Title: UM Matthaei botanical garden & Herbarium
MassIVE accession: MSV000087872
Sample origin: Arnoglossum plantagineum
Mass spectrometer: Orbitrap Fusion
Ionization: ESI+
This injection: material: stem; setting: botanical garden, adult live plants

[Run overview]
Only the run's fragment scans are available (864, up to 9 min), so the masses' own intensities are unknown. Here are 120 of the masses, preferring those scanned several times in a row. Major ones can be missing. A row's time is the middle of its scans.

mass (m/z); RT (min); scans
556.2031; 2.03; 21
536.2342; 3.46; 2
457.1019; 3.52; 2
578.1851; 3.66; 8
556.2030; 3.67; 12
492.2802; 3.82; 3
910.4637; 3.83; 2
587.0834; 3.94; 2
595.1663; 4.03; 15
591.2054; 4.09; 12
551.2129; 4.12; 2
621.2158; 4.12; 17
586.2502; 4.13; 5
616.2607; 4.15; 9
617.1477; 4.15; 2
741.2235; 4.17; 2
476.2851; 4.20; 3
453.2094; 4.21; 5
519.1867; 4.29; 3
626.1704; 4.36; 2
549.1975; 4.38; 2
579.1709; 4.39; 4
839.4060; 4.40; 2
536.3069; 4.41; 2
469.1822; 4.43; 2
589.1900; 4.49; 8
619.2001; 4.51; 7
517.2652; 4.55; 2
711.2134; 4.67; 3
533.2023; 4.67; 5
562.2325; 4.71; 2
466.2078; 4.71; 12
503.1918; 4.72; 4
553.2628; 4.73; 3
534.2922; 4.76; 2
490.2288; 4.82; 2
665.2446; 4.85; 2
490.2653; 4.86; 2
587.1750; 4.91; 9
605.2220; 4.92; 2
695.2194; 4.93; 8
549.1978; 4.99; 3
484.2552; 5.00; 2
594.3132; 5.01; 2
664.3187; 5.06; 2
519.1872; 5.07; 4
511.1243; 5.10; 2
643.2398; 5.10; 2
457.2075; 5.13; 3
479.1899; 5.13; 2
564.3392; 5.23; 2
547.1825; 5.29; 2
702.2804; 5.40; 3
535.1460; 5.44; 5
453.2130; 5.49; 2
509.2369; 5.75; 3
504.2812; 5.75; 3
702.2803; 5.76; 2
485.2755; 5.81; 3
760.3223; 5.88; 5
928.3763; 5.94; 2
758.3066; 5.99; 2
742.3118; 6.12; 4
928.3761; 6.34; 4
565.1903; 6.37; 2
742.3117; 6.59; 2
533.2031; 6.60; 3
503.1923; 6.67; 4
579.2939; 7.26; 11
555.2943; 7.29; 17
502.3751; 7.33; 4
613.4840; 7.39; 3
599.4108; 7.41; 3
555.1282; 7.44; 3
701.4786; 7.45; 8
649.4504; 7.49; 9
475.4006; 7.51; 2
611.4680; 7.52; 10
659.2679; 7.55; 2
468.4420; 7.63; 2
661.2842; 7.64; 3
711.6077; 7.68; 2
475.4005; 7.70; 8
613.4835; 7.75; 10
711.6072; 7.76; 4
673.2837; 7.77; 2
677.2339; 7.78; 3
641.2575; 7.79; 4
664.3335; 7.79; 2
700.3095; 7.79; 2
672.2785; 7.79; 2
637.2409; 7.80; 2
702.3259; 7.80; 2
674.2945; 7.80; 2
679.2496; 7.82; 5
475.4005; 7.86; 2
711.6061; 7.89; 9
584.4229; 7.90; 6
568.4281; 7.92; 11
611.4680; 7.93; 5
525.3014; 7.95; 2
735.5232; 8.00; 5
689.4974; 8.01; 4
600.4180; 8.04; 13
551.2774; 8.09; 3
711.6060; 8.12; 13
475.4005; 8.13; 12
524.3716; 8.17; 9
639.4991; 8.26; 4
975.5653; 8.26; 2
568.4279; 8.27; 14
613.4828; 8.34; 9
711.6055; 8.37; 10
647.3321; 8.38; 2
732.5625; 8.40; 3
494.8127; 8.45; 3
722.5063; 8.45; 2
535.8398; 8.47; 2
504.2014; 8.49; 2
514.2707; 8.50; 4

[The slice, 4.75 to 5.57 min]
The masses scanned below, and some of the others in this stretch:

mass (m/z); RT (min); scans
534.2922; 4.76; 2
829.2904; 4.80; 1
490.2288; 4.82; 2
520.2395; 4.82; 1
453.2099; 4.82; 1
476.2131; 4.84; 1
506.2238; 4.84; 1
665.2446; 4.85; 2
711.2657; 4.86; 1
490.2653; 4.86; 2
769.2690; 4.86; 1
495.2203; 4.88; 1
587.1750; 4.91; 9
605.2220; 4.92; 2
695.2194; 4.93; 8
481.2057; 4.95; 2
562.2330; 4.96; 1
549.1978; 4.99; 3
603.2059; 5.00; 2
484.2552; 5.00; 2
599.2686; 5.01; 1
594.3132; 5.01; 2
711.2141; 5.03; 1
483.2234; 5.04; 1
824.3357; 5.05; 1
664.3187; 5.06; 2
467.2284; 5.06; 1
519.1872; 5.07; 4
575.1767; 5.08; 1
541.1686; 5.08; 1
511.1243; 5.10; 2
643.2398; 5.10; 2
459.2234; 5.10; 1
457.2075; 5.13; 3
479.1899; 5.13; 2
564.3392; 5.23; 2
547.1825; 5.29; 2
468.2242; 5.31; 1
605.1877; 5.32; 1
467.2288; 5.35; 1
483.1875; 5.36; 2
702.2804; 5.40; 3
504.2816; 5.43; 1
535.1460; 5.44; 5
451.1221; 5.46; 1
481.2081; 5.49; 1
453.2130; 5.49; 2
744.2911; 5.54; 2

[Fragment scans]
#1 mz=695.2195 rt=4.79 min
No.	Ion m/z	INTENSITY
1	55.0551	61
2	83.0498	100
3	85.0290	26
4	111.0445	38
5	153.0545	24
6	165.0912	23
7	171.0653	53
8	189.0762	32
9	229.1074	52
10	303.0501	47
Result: Ion C32H39O17+, likely [M+H]+ of C32H38O17; structure open. (p = 0.95).
Peaks:
  303.0501 C15H11O7+
  229.1074 C11H17O5+
  189.0762 C8H13O5+
  171.0653 C8H11O4+
  165.0912 C10H13O2+
  153.0545 C8H9O3+
  111.0445 C6H7O2+
  85.0290 C4H5O2+
  83.0498 C5H7O+
  55.0551 C4H7+

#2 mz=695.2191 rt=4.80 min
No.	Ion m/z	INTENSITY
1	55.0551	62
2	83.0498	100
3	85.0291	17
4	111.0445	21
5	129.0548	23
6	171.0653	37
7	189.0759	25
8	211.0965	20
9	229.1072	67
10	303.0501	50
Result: Ion C32H39O17+, likely [M+H]+ of C32H38O17; structure open. (p = 0.96). Likely class: Flavonoids.
Peaks:
  303.0501 C15H11O7+
  229.1072 C11H17O5+
  211.0965 C11H15O4+
  189.0759 C8H13O5+
  171.0653 C8H11O4+
  129.0548 C6H9O3+
  111.0445 C6H7O2+
  85.0291 C4H5O2+
  83.0498 C5H7O+
  55.0551 C4H7+

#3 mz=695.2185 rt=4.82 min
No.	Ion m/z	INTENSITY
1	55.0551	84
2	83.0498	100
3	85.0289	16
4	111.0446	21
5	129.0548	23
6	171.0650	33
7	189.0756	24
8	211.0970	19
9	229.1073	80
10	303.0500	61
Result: Ion C32H39O17+, likely [M+H]+ of C32H38O17; structure open. (p = 0.95).
Peaks:
  303.0500 C15H11O7+
  229.1073 C11H17O5+
  211.0970 C11H15O4+
  189.0756 C8H13O5+
  171.0650 C8H11O4+
  129.0548 C6H9O3+
  111.0446 C6H7O2+
  85.0289 C4H5O2+
  83.0498 C5H7O+
  55.0551 C4H7+

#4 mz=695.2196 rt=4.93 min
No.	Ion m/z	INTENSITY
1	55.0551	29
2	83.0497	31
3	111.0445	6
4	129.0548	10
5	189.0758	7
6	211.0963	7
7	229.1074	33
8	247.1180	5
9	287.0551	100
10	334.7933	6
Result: Ion formula probably C32H39O17+. (p = 0.84). Likely class: Flavonoids.
Peaks:
  287.0551 C15H11O6+
  247.1180 C11H19O6+
  229.1074 C11H17O5+
  211.0963 C11H15O4+
  189.0758 C8H13O5+
  129.0548 C6H9O3+
  111.0445 C6H7O2+
  83.0497 C5H7O+
  55.0551 C4H7+

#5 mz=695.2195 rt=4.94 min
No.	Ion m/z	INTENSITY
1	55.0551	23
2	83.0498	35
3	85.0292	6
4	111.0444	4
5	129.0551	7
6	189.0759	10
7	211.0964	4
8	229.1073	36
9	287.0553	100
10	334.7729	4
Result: Ion formula probably C32H39O17+. (p = 0.84). Likely class: Flavonoids.
Peaks:
  287.0553 C15H11O6+
  229.1073 C11H17O5+
  211.0964 C11H15O4+
  189.0759 C8H13O5+
  129.0551 C6H9O3+
  111.0444 C6H7O2+
  85.0292 C4H5O2+
  83.0498 C5H7O+
  55.0551 C4H7+

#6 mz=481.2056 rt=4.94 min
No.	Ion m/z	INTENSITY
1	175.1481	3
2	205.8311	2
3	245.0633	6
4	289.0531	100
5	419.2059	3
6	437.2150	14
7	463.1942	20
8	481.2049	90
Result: Ion C22H34NaO10+, likely [M+Na]+ of C22H34O10; structure open. (p = 0.99).
Peaks:
  481.2049 C22H34NaO10+ precursor
  463.1942 C22H32NaO9+ loss of H2O
  437.2150 C21H34NaO8+ loss of CO2
  289.0531 C9H14NaO9+ loss of C13H20O
  245.0633 C8H14NaO7+
Chance of each structure for C22H34O10 [M+Na]+:
  0.10 CC1=CC(O)CC(C)(C)C1C=CC(C)OC1OC(COC(=O)CC(=O)O)C(O)C(O)C1O (in silico)
  0.04 CC1=C(C=CC(C)O)C(C)(C)CC(OC2OC(COC(=O)CC(=O)O)C(O)C(O)C2O)C1 (in silico)
  0.86 not listed

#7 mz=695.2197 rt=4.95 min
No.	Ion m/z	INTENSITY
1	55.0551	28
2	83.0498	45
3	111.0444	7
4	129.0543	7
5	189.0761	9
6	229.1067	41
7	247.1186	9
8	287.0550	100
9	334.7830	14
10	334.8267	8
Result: Ion C32H39O17+, likely [M+H]+ of C32H38O17; structure open. (p = 0.74). Likely class: Flavonoids.
Peaks:
  287.0550 C15H11O6+
  247.1186 C11H19O6+
  229.1067 C11H17O5+
  189.0761 C8H13O5+
  129.0543 C6H9O3+
  111.0444 C6H7O2+
  83.0498 C5H7O+
  55.0551 C4H7+

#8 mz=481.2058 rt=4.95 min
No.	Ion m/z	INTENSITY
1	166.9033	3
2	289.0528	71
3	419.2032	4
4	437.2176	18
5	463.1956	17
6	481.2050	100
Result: Ion C22H34NaO10+, likely [M+Na]+ of C22H34O10; structure open. (p = 0.99).
Peaks:
  481.2050 C22H34NaO10+ precursor
  463.1956 C22H32NaO9+ loss of H2O
  419.2032 C21H32NaO7+ loss of CH2O3
  289.0528 C9H14NaO9+ loss of C13H20O
Chance of each structure for C22H34O10 [M+Na]+:
  0.10 CC1=CC(O)CC(C)(C)C1C=CC(C)OC1OC(COC(=O)CC(=O)O)C(O)C(O)C1O (in silico)
  0.04 CC1=C(C=CC(C)O)C(C)(C)CC(OC2OC(COC(=O)CC(=O)O)C(O)C(O)C2O)C1 (in silico)
  0.86 not listed

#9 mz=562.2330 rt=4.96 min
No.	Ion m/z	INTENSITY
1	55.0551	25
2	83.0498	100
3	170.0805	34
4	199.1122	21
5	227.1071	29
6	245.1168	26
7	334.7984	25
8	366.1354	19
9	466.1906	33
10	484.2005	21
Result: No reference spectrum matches. Formula candidates: C34H32N3O5+ 0.26. Small ions: 83.0498 C5H7O+, 55.0551 C4H7+.

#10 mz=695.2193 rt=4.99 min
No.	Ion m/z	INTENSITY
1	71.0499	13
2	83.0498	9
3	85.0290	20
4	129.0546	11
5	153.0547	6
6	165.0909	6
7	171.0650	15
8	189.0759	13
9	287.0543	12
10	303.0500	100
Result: Composition C32H39O17+; not identified further. (p = 0.96). Likely class: Flavonoids.
Peaks:
  303.0500 C15H11O7+
  287.0543 C15H11O6+
  189.0759 C8H13O5+
  171.0650 C8H11O4+
  165.0909 C10H13O2+
  153.0547 C8H9O3+
  129.0546 C6H9O3+
  85.0290 C4H5O2+
  83.0498 C5H7O+
  71.0499 C4H7O+

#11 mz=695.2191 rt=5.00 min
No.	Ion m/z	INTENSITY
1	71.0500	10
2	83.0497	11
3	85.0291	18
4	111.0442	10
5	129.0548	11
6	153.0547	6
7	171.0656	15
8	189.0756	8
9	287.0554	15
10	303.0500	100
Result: Ion C32H39O17+, likely [M+H]+ of C32H38O17; structure open. (p = 0.94). Likely class: Flavonoids.
Peaks:
  303.0500 C15H11O7+
  287.0554 C15H11O6+
  189.0756 C8H13O5+
  171.0656 C8H11O4+
  153.0547 C8H9O3+
  129.0548 C6H9O3+
  111.0442 C6H7O2+
  85.0291 C4H5O2+
  83.0497 C5H7O+
  71.0500 C4H7O+

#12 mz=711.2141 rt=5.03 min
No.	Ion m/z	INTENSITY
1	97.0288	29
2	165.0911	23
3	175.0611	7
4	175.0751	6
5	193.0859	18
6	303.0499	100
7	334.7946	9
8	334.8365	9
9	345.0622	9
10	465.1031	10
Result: Ion C32H39O18+, likely [M+H]+ of C32H38O18; structure open. (p = 0.84).
Peaks:
  465.1031 C21H21O12+
  345.0622 C17H13O8+
  303.0499 C15H11O7+
  193.0859 C11H13O3+
  175.0751 C11H11O2+
  175.0611 C7H11O5+
  165.0911 C10H13O2+
  97.0288 C5H5O2+

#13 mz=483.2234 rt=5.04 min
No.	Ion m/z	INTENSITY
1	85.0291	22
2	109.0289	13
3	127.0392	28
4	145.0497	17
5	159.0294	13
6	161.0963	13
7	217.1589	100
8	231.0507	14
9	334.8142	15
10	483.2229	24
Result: Composition C24H35O10+; not identified further. (p = 0.99).
Peaks:
  483.2229 C24H35O10+ precursor
  231.0507 C9H11O7+
  217.1589 C15H21O+
  161.0963 C11H13O+
  159.0294 C6H7O5+
  145.0497 C6H9O4+
  127.0392 C6H7O3+
  109.0289 C6H5O2+
  85.0291 C4H5O2+

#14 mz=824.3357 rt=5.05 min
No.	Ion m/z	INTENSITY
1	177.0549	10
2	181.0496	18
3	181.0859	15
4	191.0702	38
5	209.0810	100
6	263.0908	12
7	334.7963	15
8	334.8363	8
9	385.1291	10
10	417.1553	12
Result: Ion C39H54NO18+, likely [M+NH4]+ of C39H50O18; structure open. (p = 0.95). Likely class: Lignan glycosides.
Peaks:
  417.1553 C22H25O8+
  385.1291 C21H21O7+
  263.0908 C14H15O5+
  209.0810 C11H13O4+
  191.0702 C11H11O3+
  181.0859 C10H13O3+
  181.0496 C9H9O4+
  177.0549 C10H9O3+
Chance of each structure for C39H50O18 [M+NH4]+:
  0.09 COc1cc(C2OCC3C(c4cc(OC)c(OC(CO)C(O)c5cc(OC)c(OC6OC(CO)C(O)C(O)C6O)c(OC)c5)c(OC)c4)OCC23)cc(OC)c1O
  0.07 COc1cc(C(O)C(CO)Oc2c(OC)cc(C3OCC4C(c5cc(OC)c(OC6OC(CO)C(O)C(O)C6O)c(OC)c5)OCC34)cc2OC)cc(OC)c1O
  0.84 not listed

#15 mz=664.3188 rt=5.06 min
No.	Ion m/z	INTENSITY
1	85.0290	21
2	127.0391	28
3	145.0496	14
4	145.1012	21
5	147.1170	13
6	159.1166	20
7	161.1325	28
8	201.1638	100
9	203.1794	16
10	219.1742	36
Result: Ion C30H50NO15+, likely [M+NH4]+ of C30H46O15; structure open. (p = 0.96). Likely class: Prenol lipids.
Peaks:
  219.1742 C15H23O+
  203.1794 C15H23+
  201.1638 C15H21+
  161.1325 C12H17+
  159.1166 C12H15+
  147.1170 C11H15+
  145.1012 C11H13+
  145.0496 C6H9O4+
  127.0391 C6H7O3+
  85.0290 C4H5O2+

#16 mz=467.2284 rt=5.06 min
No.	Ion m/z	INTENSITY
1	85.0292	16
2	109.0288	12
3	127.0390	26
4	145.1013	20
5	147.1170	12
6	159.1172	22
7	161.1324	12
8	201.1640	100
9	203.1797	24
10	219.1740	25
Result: Ion formula probably C24H35O9+. A better scan would help confirm this. (p = 0.85).
Peaks:
  219.1740 C15H23O+
  203.1797 C15H23+
  201.1640 C15H21+
  161.1324 C12H17+
  159.1172 C12H15+
  147.1170 C11H15+
  145.1013 C11H13+
  127.0390 C6H7O3+
  109.0288 C6H5O2+
  85.0292 C4H5O2+

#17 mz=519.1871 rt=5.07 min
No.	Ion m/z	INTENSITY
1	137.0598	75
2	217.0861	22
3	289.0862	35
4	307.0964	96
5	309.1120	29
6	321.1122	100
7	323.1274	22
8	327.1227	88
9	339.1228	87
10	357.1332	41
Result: Composition C26H31O11+; not identified further. (p = 0.98).
Peaks:
  357.1332 C20H21O6+ loss of C6H10O5
  339.1228 C20H19O5+ loss of C6H12O6
  327.1227 C19H19O5+ loss of C7H12O6
  323.1274 C20H19O4+ loss of C6H12O7
  321.1122 C20H17O4+ loss of C6H14O7
  309.1120 C19H17O4+
  307.0964 C19H15O4+
  217.0861 C13H13O3+
  137.0598 C8H9O2+

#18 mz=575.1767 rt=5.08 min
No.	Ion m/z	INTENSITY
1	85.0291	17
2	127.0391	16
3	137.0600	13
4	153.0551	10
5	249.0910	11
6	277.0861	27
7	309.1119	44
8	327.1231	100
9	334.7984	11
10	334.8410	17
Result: Ion formula probably C28H31O13+. (p = 0.84).
Peaks:
  327.1231 C19H19O5+
  309.1119 C19H17O4+
  277.0861 C18H13O3+
  249.0910 C17H13O2+
  153.0551 C8H9O3+
  137.0600 C8H9O2+
  127.0391 C6H7O3+
  85.0291 C4H5O2+

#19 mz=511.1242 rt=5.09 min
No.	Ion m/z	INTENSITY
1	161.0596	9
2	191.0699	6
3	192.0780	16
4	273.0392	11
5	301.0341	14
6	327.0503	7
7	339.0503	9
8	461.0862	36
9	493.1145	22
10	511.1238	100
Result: Ion formula probably C26H23O11+. (p = 0.51).
Peaks:
  511.1238 C26H23O11+ precursor
  493.1145 C26H21O10+ loss of H2O
  461.0862 C25H17O9+
  339.0503 C18H11O7+ loss of C8H12O4
  327.0503 C17H11O7+ loss of C9H12O4
  301.0341 C15H9O7+
  273.0392 C14H9O6+
  192.0780 C11H12O3+•
  191.0699 C11H11O3+
  161.0596 C10H9O2+

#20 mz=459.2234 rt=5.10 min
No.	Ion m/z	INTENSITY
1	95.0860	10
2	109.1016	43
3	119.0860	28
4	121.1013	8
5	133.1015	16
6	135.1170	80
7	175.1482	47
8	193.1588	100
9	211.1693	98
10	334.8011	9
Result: Tentatively CC1=CC(=O)CC(C)(C)C1CCC(C)OC1OC(COC(=O)CC(=O)O)C(O)C(O)C1O or a related isomer (C22H34O10, [M+H]+). (p = 0.70). Likely class: Fatty Acyls.
Peaks:
  211.1693 C13H23O2+
  193.1588 C13H21O+
  175.1482 C13H19+
  135.1170 C10H15+
  133.1015 C10H13+
  121.1013 C9H13+
  119.0860 C9H11+
  109.1016 C8H13+
  95.0860 C7H11+

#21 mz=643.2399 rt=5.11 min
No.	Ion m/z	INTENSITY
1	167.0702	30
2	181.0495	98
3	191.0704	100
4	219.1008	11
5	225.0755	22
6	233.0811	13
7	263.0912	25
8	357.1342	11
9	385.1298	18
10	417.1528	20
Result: Level 3: C33H38O13 | [M+H]+ | HDPP-syringaresinol or isomer | COc1cc(C(=O)C(CO)Oc2c(OC)cc(C3OCC4C(c5cc(OC)c(O)c(OC)c5)OCC34)cc2OC)cc(OC)c1O.
Peaks:
  417.1528 C22H25O8+
  385.1298 C21H21O7+
  357.1342 C20H21O6+
  263.0912 C14H15O5+
  233.0811 C13H13O4+
  225.0755 C11H13O5+
  219.1008 C13H15O3+
  191.0704 C11H11O3+
  181.0495 C9H9O4+
  167.0702 C9H11O3+

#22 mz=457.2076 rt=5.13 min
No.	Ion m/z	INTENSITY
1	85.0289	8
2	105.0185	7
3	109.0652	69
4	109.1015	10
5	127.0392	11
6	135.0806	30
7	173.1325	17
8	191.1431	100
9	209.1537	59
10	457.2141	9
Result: Ion C22H33O10+, likely [M+H]+ of C22H32O10; structure open. (p = 0.90).
Peaks:
  209.1537 C13H21O2+
  191.1431 C13H19O+
  173.1325 C13H17+
  135.0806 C9H11O+
  127.0392 C6H7O3+
  109.1015 C8H13+
  109.0652 C7H9O+
  105.0185 C3H5O4+
  85.0289 C4H5O2+
Chance of each structure for C22H32O10 [M+H]+:
  0.08 CC1=CC(=O)CC(C)(C)C1C=CC(C)OC1OC(COC(=O)CC(=O)O)C(O)C(O)C1O (in silico)
  0.04 CC(=O)C=CC1=C(C)CC(OC2OC(COC(=O)CC(=O)O)C(O)C(O)C2O)CC1(C)C (in silico)
  0.88 not listed

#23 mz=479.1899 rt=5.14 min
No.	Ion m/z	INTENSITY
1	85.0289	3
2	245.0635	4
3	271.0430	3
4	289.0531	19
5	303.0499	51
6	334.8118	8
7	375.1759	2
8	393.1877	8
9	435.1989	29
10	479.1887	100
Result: Elutes with scan 22, and the two masses fit one molecule, C22H32O10, as [M+H]+ there and [M+Na]+ here. So this ion is probably C22H32NaO10+.

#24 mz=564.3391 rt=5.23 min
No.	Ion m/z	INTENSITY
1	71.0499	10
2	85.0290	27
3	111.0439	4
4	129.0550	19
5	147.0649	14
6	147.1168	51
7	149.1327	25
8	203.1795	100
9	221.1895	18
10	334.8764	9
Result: Ion C27H50NO11+, likely [M+NH4]+ of C27H46O11; structure open. (p = 0.98).
Peaks:
  221.1895 C15H25O+
  203.1795 C15H23+
  149.1327 C11H17+
  147.1168 C11H15+
  147.0649 C6H11O4+
  129.0550 C6H9O3+
  111.0439 C6H7O2+
  85.0290 C4H5O2+
  71.0499 C4H7O+

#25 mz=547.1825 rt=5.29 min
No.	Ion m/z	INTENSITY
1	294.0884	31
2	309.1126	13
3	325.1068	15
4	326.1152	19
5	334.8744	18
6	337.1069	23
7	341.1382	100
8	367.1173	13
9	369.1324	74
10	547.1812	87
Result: Ion formula probably C27H31O12+. (p = 0.78).
Peaks:
  547.1812 C27H31O12+ precursor
  369.1324 C21H21O6+ loss of C6H10O6
  367.1173 C21H19O6+ loss of C6H12O6
  341.1382 C20H21O5+
  337.1069 C20H17O5+
  326.1152 C19H18O5+•
  325.1068 C19H17O5+
  309.1126 C19H17O4+
  294.0884 C18H14O4+•

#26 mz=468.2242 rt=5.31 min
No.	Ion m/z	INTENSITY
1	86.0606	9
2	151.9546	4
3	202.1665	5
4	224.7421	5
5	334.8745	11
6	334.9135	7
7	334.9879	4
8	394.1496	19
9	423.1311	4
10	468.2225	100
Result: Ion formula probably C23H34NO9+. A better scan would help confirm this.

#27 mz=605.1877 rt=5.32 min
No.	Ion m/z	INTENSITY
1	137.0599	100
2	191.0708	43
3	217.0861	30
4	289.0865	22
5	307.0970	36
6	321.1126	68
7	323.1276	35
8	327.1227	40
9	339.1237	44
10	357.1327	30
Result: Ion C29H33O14+, likely [M+H]+ of C29H32O14; structure open. (p = 0.83).
Peaks:
  357.1327 C20H21O6+
  339.1237 C20H19O5+
  327.1227 C19H19O5+
  323.1276 C20H19O4+
  321.1126 C20H17O4+
  307.0970 C19H15O4+
  289.0865 C19H13O3+
  217.0861 C13H13O3+
  191.0708 C11H11O3+
  137.0599 C8H9O2+

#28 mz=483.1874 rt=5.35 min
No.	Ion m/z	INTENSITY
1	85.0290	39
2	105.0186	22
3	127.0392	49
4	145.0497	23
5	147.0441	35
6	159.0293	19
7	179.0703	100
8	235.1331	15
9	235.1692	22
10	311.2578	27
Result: Ion formula probably C23H31O11+. A better scan would help confirm this. (p = 0.75).
Peaks:
  235.1692 C15H23O2+
  235.1331 C14H19O3+
  179.0703 C10H11O3+
  159.0293 C6H7O5+
  147.0441 C9H7O2+
  145.0497 C6H9O4+
  127.0392 C6H7O3+
  105.0186 C3H5O4+
  85.0290 C4H5O2+

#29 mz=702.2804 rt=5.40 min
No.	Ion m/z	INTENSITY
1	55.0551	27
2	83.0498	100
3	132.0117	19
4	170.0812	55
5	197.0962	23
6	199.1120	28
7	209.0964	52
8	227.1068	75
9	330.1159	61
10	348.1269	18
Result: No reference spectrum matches. Formula candidates: C32H48NO14S+ 0.28. Small ions: 83.0498 C5H7O+, 55.0551 C4H7+.

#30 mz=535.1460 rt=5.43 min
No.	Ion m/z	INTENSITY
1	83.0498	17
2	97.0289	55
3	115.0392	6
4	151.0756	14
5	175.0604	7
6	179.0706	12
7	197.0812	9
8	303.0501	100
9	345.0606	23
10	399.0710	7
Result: Ion C25H27O13+, likely [M+H]+ of C25H26O13; structure open. (p = 0.98). Likely class: Flavonoids.
Peaks:
  399.0710 C20H15O9+ loss of C5H12O4
  345.0606 C17H13O8+ loss of C8H14O5
  303.0501 C15H11O7+
  197.0812 C10H13O4+
  179.0706 C10H11O3+
  175.0604 C7H11O5+
  151.0756 C9H11O2+
  115.0392 C5H7O3+
  97.0289 C5H5O2+
  83.0498 C5H7O+

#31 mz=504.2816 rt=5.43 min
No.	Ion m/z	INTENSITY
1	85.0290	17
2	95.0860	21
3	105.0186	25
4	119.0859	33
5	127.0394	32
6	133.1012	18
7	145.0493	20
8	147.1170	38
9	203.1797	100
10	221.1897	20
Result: Ion C24H42NO10+, likely [M+NH4]+ of C24H38O10; structure open. (p = 0.98). Likely class: Prenol lipids.
Peaks:
  221.1897 C15H25O+
  203.1797 C15H23+
  147.1170 C11H15+
  145.0493 C6H9O4+
  133.1012 C10H13+
  127.0394 C6H7O3+
  119.0859 C9H11+
  105.0186 C3H5O4+
  95.0860 C7H11+
  85.0290 C4H5O2+

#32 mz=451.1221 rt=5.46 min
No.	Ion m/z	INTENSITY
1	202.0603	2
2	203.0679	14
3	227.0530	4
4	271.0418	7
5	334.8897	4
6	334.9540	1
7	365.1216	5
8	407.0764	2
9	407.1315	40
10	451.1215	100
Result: Ion C19H24NaO11+, likely [M+Na]+ of C19H24O11; structure open. (p = 0.95).
Peaks:
  451.1215 C19H24NaO11+ precursor
  407.1315 C18H24NaO9+ loss of CO2
  365.1216 C16H22NaO8+ loss of C3H2O3
  271.0418 C9H12NaO8+ loss of C10H12O3
  227.0530 C8H12NaO6+
  203.0679 C10H12NaO3+

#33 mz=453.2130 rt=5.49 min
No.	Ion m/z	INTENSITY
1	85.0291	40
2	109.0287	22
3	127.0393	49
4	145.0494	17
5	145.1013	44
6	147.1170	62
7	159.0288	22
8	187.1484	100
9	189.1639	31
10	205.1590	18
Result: Composition C23H33O9+; not identified further. (p = 0.93).
Peaks:
  205.1590 C14H21O+
  189.1639 C14H21+
  187.1484 C14H19+
  159.0288 C6H7O5+
  147.1170 C11H15+
  145.1013 C11H13+
  145.0494 C6H9O4+
  127.0393 C6H7O3+
  109.0287 C6H5O2+
  85.0291 C4H5O2+

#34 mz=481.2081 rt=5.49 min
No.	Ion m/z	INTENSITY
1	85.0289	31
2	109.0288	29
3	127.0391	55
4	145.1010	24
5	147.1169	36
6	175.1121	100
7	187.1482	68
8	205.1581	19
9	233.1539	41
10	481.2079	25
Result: Composition C24H33O10+; not identified further. (p = 0.93).
Peaks:
  481.2079 C24H33O10+ precursor
  233.1539 C15H21O2+
  205.1581 C14H21O+
  187.1482 C14H19+
  175.1121 C12H15O+
  147.1169 C11H15+
  145.1010 C11H13+
  127.0391 C6H7O3+
  109.0288 C6H5O2+
  85.0289 C4H5O2+

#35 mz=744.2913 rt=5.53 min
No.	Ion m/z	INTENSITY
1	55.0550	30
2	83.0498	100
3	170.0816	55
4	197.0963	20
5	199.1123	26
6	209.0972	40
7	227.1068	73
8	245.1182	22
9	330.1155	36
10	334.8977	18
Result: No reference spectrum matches. No formula scored well. Small ions: 170.0816 C8H12NO3+, 83.0498 C5H7O+, 55.0550 C4H7+.

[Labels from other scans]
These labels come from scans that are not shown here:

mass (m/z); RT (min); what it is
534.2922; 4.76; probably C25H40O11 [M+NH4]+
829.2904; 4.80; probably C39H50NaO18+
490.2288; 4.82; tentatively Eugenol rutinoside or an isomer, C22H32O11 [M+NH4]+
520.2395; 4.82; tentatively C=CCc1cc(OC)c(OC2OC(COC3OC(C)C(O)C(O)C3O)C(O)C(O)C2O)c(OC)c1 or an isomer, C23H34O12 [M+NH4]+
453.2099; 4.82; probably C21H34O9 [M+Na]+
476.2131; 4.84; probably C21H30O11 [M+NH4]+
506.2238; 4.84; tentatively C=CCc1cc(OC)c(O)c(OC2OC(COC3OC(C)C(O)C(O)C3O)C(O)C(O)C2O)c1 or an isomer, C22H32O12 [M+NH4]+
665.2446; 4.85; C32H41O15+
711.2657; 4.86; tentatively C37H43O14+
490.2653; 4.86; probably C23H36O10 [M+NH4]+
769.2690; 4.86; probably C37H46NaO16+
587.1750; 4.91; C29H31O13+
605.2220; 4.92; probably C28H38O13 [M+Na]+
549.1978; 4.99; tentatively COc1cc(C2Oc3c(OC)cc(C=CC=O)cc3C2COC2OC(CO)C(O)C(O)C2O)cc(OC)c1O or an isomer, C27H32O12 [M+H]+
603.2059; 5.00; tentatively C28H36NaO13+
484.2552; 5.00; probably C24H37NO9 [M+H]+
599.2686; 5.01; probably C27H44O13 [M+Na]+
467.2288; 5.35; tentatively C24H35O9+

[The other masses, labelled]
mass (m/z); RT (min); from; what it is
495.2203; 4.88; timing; probably [M+Na]+ of the molecule that gives 490.2653 (C23H36O10)
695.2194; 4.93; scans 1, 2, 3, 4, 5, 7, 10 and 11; probably C32H38O17 [M+H]+
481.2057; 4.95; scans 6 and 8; probably C22H34O10 [M+Na]+
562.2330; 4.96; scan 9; unlabelled
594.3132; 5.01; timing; probably [M+NH4]+ of the molecule that gives 599.2686 (C27H44O13)
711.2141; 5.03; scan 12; probably C32H38O18 [M+H]+
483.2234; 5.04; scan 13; C24H35O10+
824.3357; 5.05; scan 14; probably C39H50O18 [M+NH4]+
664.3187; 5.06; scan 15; probably C30H46O15 [M+NH4]+
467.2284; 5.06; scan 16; tentatively C24H35O9+
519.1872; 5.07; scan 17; C26H31O11+
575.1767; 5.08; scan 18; tentatively C28H31O13+
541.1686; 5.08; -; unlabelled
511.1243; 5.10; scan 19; tentatively C26H23O11+
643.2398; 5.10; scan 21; tentatively HDPP-syringaresinol or an isomer, C33H38O13 [M+H]+
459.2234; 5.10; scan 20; tentatively CC1=CC(=O)CC(C)(C)C1CCC(C)OC1OC(COC(=O)CC(=O)O)C(O)C(O)C1O or an isomer, C22H34O10 [M+H]+
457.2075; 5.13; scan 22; probably C22H32O10 [M+H]+
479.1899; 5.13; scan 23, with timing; probably [M+Na]+ of the molecule that gives 457.2075 (C22H32O10)
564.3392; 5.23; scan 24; probably C27H46O11 [M+NH4]+
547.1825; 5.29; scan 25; tentatively C27H31O12+
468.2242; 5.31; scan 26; tentatively C23H34NO9+
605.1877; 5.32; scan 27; probably C29H32O14 [M+H]+
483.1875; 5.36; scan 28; tentatively C23H31O11+
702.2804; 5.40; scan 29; unlabelled
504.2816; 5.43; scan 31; probably C24H38O10 [M+NH4]+
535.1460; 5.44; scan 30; probably C25H26O13 [M+H]+
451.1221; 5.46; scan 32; probably C19H24O11 [M+Na]+
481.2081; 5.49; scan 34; C24H33O10+
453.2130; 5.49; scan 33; C23H33O9+
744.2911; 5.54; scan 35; unlabelled

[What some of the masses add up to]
- At 4.86 min, 2 masses probably come from one molecule, C23H36O10: 490.2653 [M+NH4]+ and 495.2203 [M+Na]+.
- At 5.01 min, 2 masses probably come from one molecule, C27H44O13: 599.2686 [M+Na]+ and 594.3132 [M+NH4]+.
- At 5.13 min, 2 masses probably come from one molecule, C22H32O10: 457.2075 [M+H]+ and 479.1899 [M+Na]+.